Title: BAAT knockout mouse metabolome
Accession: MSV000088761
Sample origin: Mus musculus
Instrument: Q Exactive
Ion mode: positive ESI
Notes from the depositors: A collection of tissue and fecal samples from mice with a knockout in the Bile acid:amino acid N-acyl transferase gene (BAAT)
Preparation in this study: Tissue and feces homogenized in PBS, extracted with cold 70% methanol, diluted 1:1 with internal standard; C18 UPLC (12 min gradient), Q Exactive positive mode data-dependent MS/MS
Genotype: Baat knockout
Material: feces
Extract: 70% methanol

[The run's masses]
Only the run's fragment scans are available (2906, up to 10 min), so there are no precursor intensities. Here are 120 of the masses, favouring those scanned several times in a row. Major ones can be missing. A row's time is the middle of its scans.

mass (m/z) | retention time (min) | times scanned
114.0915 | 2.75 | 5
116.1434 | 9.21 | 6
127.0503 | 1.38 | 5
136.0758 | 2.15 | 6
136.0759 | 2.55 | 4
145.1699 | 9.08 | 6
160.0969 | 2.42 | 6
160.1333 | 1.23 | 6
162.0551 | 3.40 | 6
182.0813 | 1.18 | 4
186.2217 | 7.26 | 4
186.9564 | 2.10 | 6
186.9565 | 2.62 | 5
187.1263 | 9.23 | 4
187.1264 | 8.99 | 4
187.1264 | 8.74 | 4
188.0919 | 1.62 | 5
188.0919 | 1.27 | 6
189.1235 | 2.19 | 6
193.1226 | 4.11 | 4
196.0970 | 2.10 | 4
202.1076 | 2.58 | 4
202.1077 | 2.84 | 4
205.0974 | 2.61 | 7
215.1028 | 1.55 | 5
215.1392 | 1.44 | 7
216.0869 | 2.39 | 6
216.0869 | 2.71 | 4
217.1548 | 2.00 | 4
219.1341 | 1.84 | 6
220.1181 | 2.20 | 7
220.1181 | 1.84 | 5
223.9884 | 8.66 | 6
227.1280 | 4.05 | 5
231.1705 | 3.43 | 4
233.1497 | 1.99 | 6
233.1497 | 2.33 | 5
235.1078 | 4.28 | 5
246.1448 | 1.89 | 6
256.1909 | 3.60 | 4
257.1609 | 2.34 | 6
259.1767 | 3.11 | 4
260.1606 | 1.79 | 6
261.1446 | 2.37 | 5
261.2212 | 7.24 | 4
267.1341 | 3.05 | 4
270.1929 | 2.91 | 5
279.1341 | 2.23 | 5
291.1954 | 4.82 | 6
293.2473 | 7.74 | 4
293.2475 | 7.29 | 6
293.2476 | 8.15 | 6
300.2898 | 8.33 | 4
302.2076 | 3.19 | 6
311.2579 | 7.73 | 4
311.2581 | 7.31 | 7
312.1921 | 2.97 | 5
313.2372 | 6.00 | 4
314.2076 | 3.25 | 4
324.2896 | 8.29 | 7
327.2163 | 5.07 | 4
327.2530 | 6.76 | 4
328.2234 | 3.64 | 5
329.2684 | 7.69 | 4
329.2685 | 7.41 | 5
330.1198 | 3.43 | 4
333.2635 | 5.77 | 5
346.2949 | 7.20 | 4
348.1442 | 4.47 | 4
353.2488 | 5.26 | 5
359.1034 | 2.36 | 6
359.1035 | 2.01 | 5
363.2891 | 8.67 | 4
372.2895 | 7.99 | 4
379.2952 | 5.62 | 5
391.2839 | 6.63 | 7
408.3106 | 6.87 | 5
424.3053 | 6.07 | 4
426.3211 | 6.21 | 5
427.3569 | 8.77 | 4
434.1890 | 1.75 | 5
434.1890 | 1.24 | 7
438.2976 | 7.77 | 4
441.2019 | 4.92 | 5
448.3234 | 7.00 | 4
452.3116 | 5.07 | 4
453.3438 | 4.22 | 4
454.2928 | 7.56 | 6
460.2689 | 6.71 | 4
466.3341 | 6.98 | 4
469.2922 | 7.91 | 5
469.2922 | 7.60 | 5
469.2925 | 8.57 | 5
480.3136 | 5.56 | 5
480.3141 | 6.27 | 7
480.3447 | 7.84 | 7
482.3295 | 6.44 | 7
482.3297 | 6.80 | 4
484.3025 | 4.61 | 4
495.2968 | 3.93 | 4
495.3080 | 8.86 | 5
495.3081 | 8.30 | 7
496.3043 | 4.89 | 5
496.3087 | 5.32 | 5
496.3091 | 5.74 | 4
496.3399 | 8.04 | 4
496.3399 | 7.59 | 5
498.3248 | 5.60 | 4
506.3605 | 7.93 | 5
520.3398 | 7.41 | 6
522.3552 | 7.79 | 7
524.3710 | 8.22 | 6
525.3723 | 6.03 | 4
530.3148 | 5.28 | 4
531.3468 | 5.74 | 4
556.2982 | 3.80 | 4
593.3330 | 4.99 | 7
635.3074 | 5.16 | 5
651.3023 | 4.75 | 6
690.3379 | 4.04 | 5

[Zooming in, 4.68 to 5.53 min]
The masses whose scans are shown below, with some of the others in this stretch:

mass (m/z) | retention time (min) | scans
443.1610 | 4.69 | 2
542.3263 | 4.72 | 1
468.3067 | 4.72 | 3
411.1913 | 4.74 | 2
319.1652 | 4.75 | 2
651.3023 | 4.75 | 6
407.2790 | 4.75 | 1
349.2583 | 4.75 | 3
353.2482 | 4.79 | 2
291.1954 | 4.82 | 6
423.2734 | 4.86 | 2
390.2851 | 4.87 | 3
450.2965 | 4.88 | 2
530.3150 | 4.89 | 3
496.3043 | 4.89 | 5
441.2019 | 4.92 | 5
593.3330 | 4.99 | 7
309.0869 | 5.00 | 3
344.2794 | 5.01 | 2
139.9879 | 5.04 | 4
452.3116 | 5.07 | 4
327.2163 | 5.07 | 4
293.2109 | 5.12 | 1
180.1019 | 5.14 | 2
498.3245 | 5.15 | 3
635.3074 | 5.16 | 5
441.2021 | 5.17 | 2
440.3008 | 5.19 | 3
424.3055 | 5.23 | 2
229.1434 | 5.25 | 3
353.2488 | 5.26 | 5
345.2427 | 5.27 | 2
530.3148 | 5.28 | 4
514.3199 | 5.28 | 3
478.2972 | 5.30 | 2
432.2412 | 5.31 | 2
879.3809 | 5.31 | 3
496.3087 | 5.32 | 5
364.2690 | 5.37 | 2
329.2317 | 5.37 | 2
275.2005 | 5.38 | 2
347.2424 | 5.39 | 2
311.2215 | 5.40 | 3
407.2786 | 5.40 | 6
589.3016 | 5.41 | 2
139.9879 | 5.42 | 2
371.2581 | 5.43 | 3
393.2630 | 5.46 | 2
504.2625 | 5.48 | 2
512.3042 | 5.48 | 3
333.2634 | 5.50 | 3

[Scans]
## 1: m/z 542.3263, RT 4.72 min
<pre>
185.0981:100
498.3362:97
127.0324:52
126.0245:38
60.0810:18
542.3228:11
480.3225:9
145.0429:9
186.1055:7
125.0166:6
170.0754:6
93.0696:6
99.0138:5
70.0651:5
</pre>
Precursor loses CO2 to 498.3362. Low-mass fragments fit 93.0696 C7H9+, 70.0651 C4H8N+, 60.0810 C3H10N+.

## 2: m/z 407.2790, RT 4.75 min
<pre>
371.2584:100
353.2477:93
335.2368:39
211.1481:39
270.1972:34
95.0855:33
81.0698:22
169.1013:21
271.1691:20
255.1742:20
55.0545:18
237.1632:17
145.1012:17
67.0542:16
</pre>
Peaks explained: 371.2584 C24H35O3+, 353.2477 C24H33O2+, 335.2368 C24H31O+, 211.1481 C16H19+, 95.0855 C7H11+, 81.0698 C6H9+. Likely formula C24H38O5 ([M+H]+, ion C24H39O5+). (p = 0.82). Likely class: Steroids and steroid derivatives.
Chance of each structure for C24H38O5 [M+H]+:
  0.17 3beta,7alpha,12alpha-Trihydroxychol-5-en-24-oic Acid, CC(CCC(=O)O)C1CCC2C3C(O)C=C4CC(O)CCC4(C)C3CC(O)C12C
  0.05 CC(CCC(=O)O)C1C(O)CC2C3C(=O)CC4CC(O)CCC4(C)C3CCC21C (in silico)
  0.78 none of these

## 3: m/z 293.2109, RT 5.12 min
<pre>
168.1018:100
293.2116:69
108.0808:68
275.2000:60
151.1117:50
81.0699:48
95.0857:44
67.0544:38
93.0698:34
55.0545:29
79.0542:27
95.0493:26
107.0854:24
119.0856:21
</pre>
Assigned product ions: 275.2000 C18H27O2+, 151.1117 C10H15O+, 95.0857 C7H11+, 93.0698 C7H9+, 81.0699 C6H9+, 67.0544 C5H7+. The ion is C18H29O3+. (p = 1.00) Likely class: Fatty Acyls.

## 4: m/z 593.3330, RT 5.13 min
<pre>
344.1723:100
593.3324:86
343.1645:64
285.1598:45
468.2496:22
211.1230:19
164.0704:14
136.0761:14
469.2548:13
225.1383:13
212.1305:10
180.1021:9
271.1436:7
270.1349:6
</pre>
Assigned ions: 468.2496 C26H34N3O5+, 343.1645 C19H23N2O4+, 285.1598 C17H21N2O2+, 211.1230 C14H15N2+. Likely formula C33H44N4O6 ([M+H]+, ion C33H45N4O6+). (p = 0.74). Likely class: Tetrapyrroles and derivatives.
Chance of each structure for C33H44N4O6 [M+H]+:
  0.17 CCC1=C(C)C(CC2=NC(=Cc3[nH]c(CC4NC(=O)C(C)C4CC)c(C)c3CCC(=O)O)C(CCC(=O)O)=C2C)NC1=O (in silico)
  0.83 none of these

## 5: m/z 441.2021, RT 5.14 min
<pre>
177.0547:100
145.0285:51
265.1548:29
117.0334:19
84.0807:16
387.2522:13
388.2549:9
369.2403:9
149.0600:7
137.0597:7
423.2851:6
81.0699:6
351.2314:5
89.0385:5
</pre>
Fragments: 265.1548 C14H21N2O3+, 177.0547 C10H9O3+, 149.0600 C9H9O2+, 145.0285 C9H5O2+, 117.0334 C8H5O+, 84.0807 C5H10N+. Likely Diferuloyl putrescine, COc1cc(C=CC(=O)NCCCCNC(=O)C=Cc2ccc(O)c(OC)c2)ccc1O (C24H28N2O6, [M+H]+). (p = 0.82). Likely class: Cinnamic acids and derivatives.
Chance of each structure for C24H28N2O6 [M+H]+:
  0.82 Diferuloyl putrescine, COc1cc(C=CC(=O)NCCCCNC(=O)C=Cc2ccc(O)c(OC)c2)ccc1O
  0.18 none of these

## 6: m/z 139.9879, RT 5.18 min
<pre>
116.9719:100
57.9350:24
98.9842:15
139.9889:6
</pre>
Likely inorganic or metal-containing ion. (p = 0.80)

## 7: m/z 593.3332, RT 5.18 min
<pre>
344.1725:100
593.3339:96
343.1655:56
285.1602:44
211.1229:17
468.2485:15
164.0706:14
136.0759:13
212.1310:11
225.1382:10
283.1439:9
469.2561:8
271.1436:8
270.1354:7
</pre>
Likely formula C33H44N4O6 ([M+H]+, ion C33H45N4O6+). (p = 0.74). Likely class: Tetrapyrroles and derivatives.
Chance of each structure for C33H44N4O6 [M+H]+:
  0.17 CCC1=C(C)C(CC2=NC(=Cc3[nH]c(CC4NC(=O)C(C)C4CC)c(C)c3CCC(=O)O)C(CCC(=O)O)=C2C)NC1=O (in silico)
  0.83 none of these

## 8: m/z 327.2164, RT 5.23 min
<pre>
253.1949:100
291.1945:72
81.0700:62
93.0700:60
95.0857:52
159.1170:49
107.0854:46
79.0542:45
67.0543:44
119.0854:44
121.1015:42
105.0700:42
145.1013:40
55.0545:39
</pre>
The ion is C18H31O5+. This scan alone may not settle the call. (p = 0.96)

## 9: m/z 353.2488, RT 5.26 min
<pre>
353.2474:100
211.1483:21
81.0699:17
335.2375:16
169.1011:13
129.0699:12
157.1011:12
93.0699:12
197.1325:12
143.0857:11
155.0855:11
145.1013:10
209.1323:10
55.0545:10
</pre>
The ion is C24H33O2+. This scan alone may not settle the call. (p = 0.96)

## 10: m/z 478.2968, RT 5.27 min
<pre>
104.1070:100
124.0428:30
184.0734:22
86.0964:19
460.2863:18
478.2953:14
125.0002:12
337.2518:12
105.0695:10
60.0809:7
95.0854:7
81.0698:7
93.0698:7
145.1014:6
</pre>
Likely formula C27H43NO4S ([M+H]+, ion C27H44NO4S+). This scan alone may not settle the call. (p = 0.71).
Chance of each structure for C27H43NO4S [M+H]+:
  0.10 CSCCNC(=O)CCC(C)C1CCC2C3C(=O)CC4CC(O)CCC4(C)C3CC(=O)C12C (in silico)
  0.90 none of these

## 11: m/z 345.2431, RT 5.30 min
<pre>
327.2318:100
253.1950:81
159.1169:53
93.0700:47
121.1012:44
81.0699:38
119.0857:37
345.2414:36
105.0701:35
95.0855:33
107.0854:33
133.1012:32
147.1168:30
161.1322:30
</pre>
Precursor loses H2O to 327.2318. Low-mass fragments fit 159.1169 C12H15+, 121.1012 C9H13+, 119.0857 C9H11+, 93.0700 C7H9+, 81.0699 C6H9+.

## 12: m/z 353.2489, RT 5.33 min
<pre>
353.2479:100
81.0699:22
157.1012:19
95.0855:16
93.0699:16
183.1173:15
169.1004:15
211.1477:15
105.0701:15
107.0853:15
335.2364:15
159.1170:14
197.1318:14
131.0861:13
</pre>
Best ion formula, uncertain: C24H33O2+. (p = 0.81) Likely class: Steroids and steroid derivatives. Possibly formed in the source.

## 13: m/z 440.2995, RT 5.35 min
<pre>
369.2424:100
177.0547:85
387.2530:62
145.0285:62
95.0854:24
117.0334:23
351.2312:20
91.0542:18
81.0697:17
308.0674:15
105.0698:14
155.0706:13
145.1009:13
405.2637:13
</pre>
Likely formula C24H38O6 ([M+NH4]+, ion C24H42NO6+). (p = 0.86). Likely class: Steroids and steroid derivatives. This scan alone may not settle the call.
Chance of each structure for C24H38O6 [M+NH4]+:
  0.12 CC(C=CC(=O)O)C1CCC2C3C(O)C(O)C4CC(O)CCC4(C)C3CC(O)C12C
  0.04 CC(CCC(=O)O)C1CCC2C3C(O)CC4CC(=O)C(O)CC4(C)C3CC(O)C12C
  0.04 CC(CCC(=O)O)C1CCC2C3C(O)CC4CC(O)CCC4(C)C3(O)CC(=O)C12C
  0.03 CC(CCC(=O)O)C1CCC2C3C(O)CC4CC(O)CCC4(C)C3C(O)C(=O)C12C
  0.03 Monoketocholic acid, CC(CCC(=O)O)C1CCC2C3C(O)CC4CC(O)CC(=O)C4(C)C3CC(O)C12C
  0.74 none of these

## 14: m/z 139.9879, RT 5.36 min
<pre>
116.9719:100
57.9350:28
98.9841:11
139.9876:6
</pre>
Likely inorganic or metal-containing ion. (p = 0.80)

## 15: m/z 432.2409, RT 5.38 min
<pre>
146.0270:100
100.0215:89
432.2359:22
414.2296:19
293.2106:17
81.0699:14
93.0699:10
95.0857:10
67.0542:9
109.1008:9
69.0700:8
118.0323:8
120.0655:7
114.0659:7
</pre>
Best ion formula, uncertain: C21H38NO6S+. This scan alone may not settle the call. (p = 0.66)

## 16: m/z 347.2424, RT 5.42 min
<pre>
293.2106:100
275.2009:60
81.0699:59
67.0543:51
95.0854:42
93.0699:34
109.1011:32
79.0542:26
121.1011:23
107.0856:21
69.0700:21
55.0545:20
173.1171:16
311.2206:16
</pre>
Precursor loses 2 H2O to 311.2206, 3 H2O to 293.2106. Low-mass fragments fit 109.1011 C8H13+, 95.0854 C7H11+, 93.0699 C7H9+, 81.0699 C6H9+, 67.0543 C5H7+.

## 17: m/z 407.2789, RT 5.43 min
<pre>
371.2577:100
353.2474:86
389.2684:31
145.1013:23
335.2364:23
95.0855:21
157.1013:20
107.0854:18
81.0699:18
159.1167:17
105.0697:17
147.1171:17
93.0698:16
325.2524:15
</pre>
Likely formula C24H38O5 ([M+H]+, ion C24H39O5+). (p = 0.88). Likely class: Steroids and steroid derivatives.
Chance of each structure for C24H38O5 [M+H]+:
  0.09 3alpha,12beta-Dihydroxy-11-oxo-5beta-cholan-24-oic Acid, CC(CCC(=O)O)C1CCC2C3CCC4CC(O)CCC4(C)C3C(=O)C(O)C12C
  0.09 3-alpha-7-beta-12-keto, CC(CCC(=O)O)C1CCC2C3C(O)CC4CC(O)CCC4(C)C3CC(=O)C12C
  0.07 3alpha,9alpha-Dihydroxy-11-oxo-5beta-cholan-24-oic Acid, CC(CCC(=O)O)C1CCC2C3CCC4CC(O)CCC4(C)C3(O)C(=O)CC12C
  0.06 CC(CCC(=O)O)C1CCC2C3C(=O)C(O)C4CC(O)CCC4(C)C3CCC12C
  0.05 CC(CCC(=O)O)C1CCC2C3C(O)CC4CC(O)CCC4(C)C3C(=O)CC12C
  0.64 none of these

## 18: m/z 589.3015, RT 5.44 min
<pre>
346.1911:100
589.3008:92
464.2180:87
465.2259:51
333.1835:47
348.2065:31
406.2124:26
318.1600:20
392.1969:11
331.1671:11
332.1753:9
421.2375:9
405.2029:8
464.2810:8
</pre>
Fragment formulas: 464.2180 C26H30N3O5+, 348.2065 C22H26N3O+, 346.1911 C22H24N3O+. Likely formula C33H40N4O6 ([M+H]+, ion C33H41N4O6+). (p = 0.85). Likely class: Tetrapyrroles and derivatives.
Chance of each structure for C33H40N4O6 [M+H]+:
  0.10 CC=C1C(=CC2=NC(=Cc3[nH]c(CC4NC(=O)C(CC)=C4C)c(C)c3CCC(=O)O)C(CCC(=O)O)=C2C)NC(=O)C1C (in silico)
  0.90 none of these

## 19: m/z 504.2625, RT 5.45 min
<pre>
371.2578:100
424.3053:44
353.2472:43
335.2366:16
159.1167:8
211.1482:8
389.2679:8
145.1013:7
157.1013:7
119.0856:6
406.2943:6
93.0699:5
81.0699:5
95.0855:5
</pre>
Best ion formula, uncertain: C24H42NO8S+.

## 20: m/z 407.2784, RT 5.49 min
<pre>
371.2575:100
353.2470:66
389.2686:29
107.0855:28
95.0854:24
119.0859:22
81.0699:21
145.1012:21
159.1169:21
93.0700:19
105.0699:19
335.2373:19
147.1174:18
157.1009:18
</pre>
Assigned ions: 389.2686 C24H37O4+, 371.2575 C24H35O3+, 353.2470 C24H33O2+, 107.0855 C8H11+. Likely formula C24H38O5 ([M+H]+, ion C24H39O5+). (p = 0.85). Likely class: Steroids and steroid derivatives.
Chance of each structure for C24H38O5 [M+H]+:
  0.05 CC(CCC(=O)O)C1CCC2C3C(=O)C(O)C4CC(O)CCC4(C)C3CCC12C
  0.04 3alpha,12beta-Dihydroxy-11-oxo-5beta-cholan-24-oic Acid, CC(CCC(=O)O)C1CCC2C3CCC4CC(O)CCC4(C)C3C(=O)C(O)C12C
  0.03 CC(CCC(=O)O)C1CCC2C3C(=O)CC4CC(O)CCC4(C)C3C(O)CC12C
  0.03 CC12CCC(O)CC1C(=O)CC1C2CCC2(C)C(C(CO)CCC(=O)O)CCC12 (in silico)
  0.85 none of these

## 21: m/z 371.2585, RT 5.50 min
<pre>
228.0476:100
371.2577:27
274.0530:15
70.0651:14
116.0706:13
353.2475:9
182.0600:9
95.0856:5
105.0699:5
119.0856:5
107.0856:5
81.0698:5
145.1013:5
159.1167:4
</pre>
Low-mass fragments fit 116.0706 C5H10NO2+, 105.0699 C8H9+, 95.0856 C7H11+, 70.0651 C4H8N+.

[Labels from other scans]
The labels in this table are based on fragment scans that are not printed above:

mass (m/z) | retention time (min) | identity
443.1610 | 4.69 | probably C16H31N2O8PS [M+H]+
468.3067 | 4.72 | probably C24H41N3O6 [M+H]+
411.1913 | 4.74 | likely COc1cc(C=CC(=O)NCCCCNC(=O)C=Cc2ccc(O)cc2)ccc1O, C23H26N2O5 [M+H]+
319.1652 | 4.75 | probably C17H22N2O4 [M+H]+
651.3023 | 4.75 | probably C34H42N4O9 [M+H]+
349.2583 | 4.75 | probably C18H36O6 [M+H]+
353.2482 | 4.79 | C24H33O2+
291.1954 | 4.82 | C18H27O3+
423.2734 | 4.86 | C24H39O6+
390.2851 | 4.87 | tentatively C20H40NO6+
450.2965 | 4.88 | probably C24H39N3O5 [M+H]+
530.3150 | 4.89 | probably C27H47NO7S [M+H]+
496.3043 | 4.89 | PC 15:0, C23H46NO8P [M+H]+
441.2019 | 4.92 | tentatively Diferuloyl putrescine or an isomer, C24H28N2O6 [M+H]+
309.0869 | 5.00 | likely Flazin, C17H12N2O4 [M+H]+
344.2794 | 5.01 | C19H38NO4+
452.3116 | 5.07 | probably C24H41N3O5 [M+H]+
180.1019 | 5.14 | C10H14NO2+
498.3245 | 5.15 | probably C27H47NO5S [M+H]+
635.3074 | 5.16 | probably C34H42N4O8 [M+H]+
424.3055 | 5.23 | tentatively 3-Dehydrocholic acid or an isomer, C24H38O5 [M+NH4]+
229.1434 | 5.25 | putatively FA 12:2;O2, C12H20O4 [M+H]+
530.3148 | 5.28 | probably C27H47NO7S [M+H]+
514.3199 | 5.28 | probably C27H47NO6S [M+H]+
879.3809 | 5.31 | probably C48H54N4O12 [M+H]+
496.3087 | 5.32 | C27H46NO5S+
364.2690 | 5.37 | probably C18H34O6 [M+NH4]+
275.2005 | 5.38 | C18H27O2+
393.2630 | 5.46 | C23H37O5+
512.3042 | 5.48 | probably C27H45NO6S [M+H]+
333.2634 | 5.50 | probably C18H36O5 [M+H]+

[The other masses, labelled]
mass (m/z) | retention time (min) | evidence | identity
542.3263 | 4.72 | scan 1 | unknown
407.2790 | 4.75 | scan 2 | probably C24H38O5 [M+H]+
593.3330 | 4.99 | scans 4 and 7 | probably C33H44N4O6 [M+H]+
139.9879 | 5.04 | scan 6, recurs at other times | probably an inorganic or metal-containing ion (perhaps background, or a peak's tail)
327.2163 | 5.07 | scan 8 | probably C18H31O5+
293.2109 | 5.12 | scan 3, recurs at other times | C18H29O3+ (perhaps background, or a peak's tail)
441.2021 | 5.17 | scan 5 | likely Diferuloyl putrescine, C24H28N2O6 [M+H]+
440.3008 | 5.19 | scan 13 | probably C24H38O6 [M+NH4]+
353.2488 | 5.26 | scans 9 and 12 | probably C24H33O2+
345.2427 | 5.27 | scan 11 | unknown
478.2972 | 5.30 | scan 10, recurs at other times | probably C27H43NO4S [M+H]+ (perhaps background, or a peak's tail)
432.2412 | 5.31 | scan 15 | tentatively C21H38NO6S+
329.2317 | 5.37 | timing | probably [M+H-H2O]+ of the molecule that gives 364.2690 (C18H34O6)
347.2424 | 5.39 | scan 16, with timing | probably [M+H]+ of the molecule that gives 364.2690 (C18H34O6)
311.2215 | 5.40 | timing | probably [M+H-2H2O]+ of the molecule that gives 364.2690 (C18H34O6)
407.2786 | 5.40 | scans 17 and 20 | probably C24H38O5 [M+H]+
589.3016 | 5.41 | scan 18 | probably C33H40N4O6 [M+H]+
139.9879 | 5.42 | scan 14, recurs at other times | probably an inorganic or metal-containing ion (perhaps background, or a peak's tail)
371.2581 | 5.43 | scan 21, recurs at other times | unknown (perhaps background, or a peak's tail)
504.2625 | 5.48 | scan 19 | tentatively C24H42NO8S+

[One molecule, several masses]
- At 5.37 min, 4 masses probably come from one molecule, C18H34O6: 364.2690 [M+NH4]+, 347.2424 [M+H]+, 329.2317 [M+H-H2O]+ and 311.2215 [M+H-2H2O]+.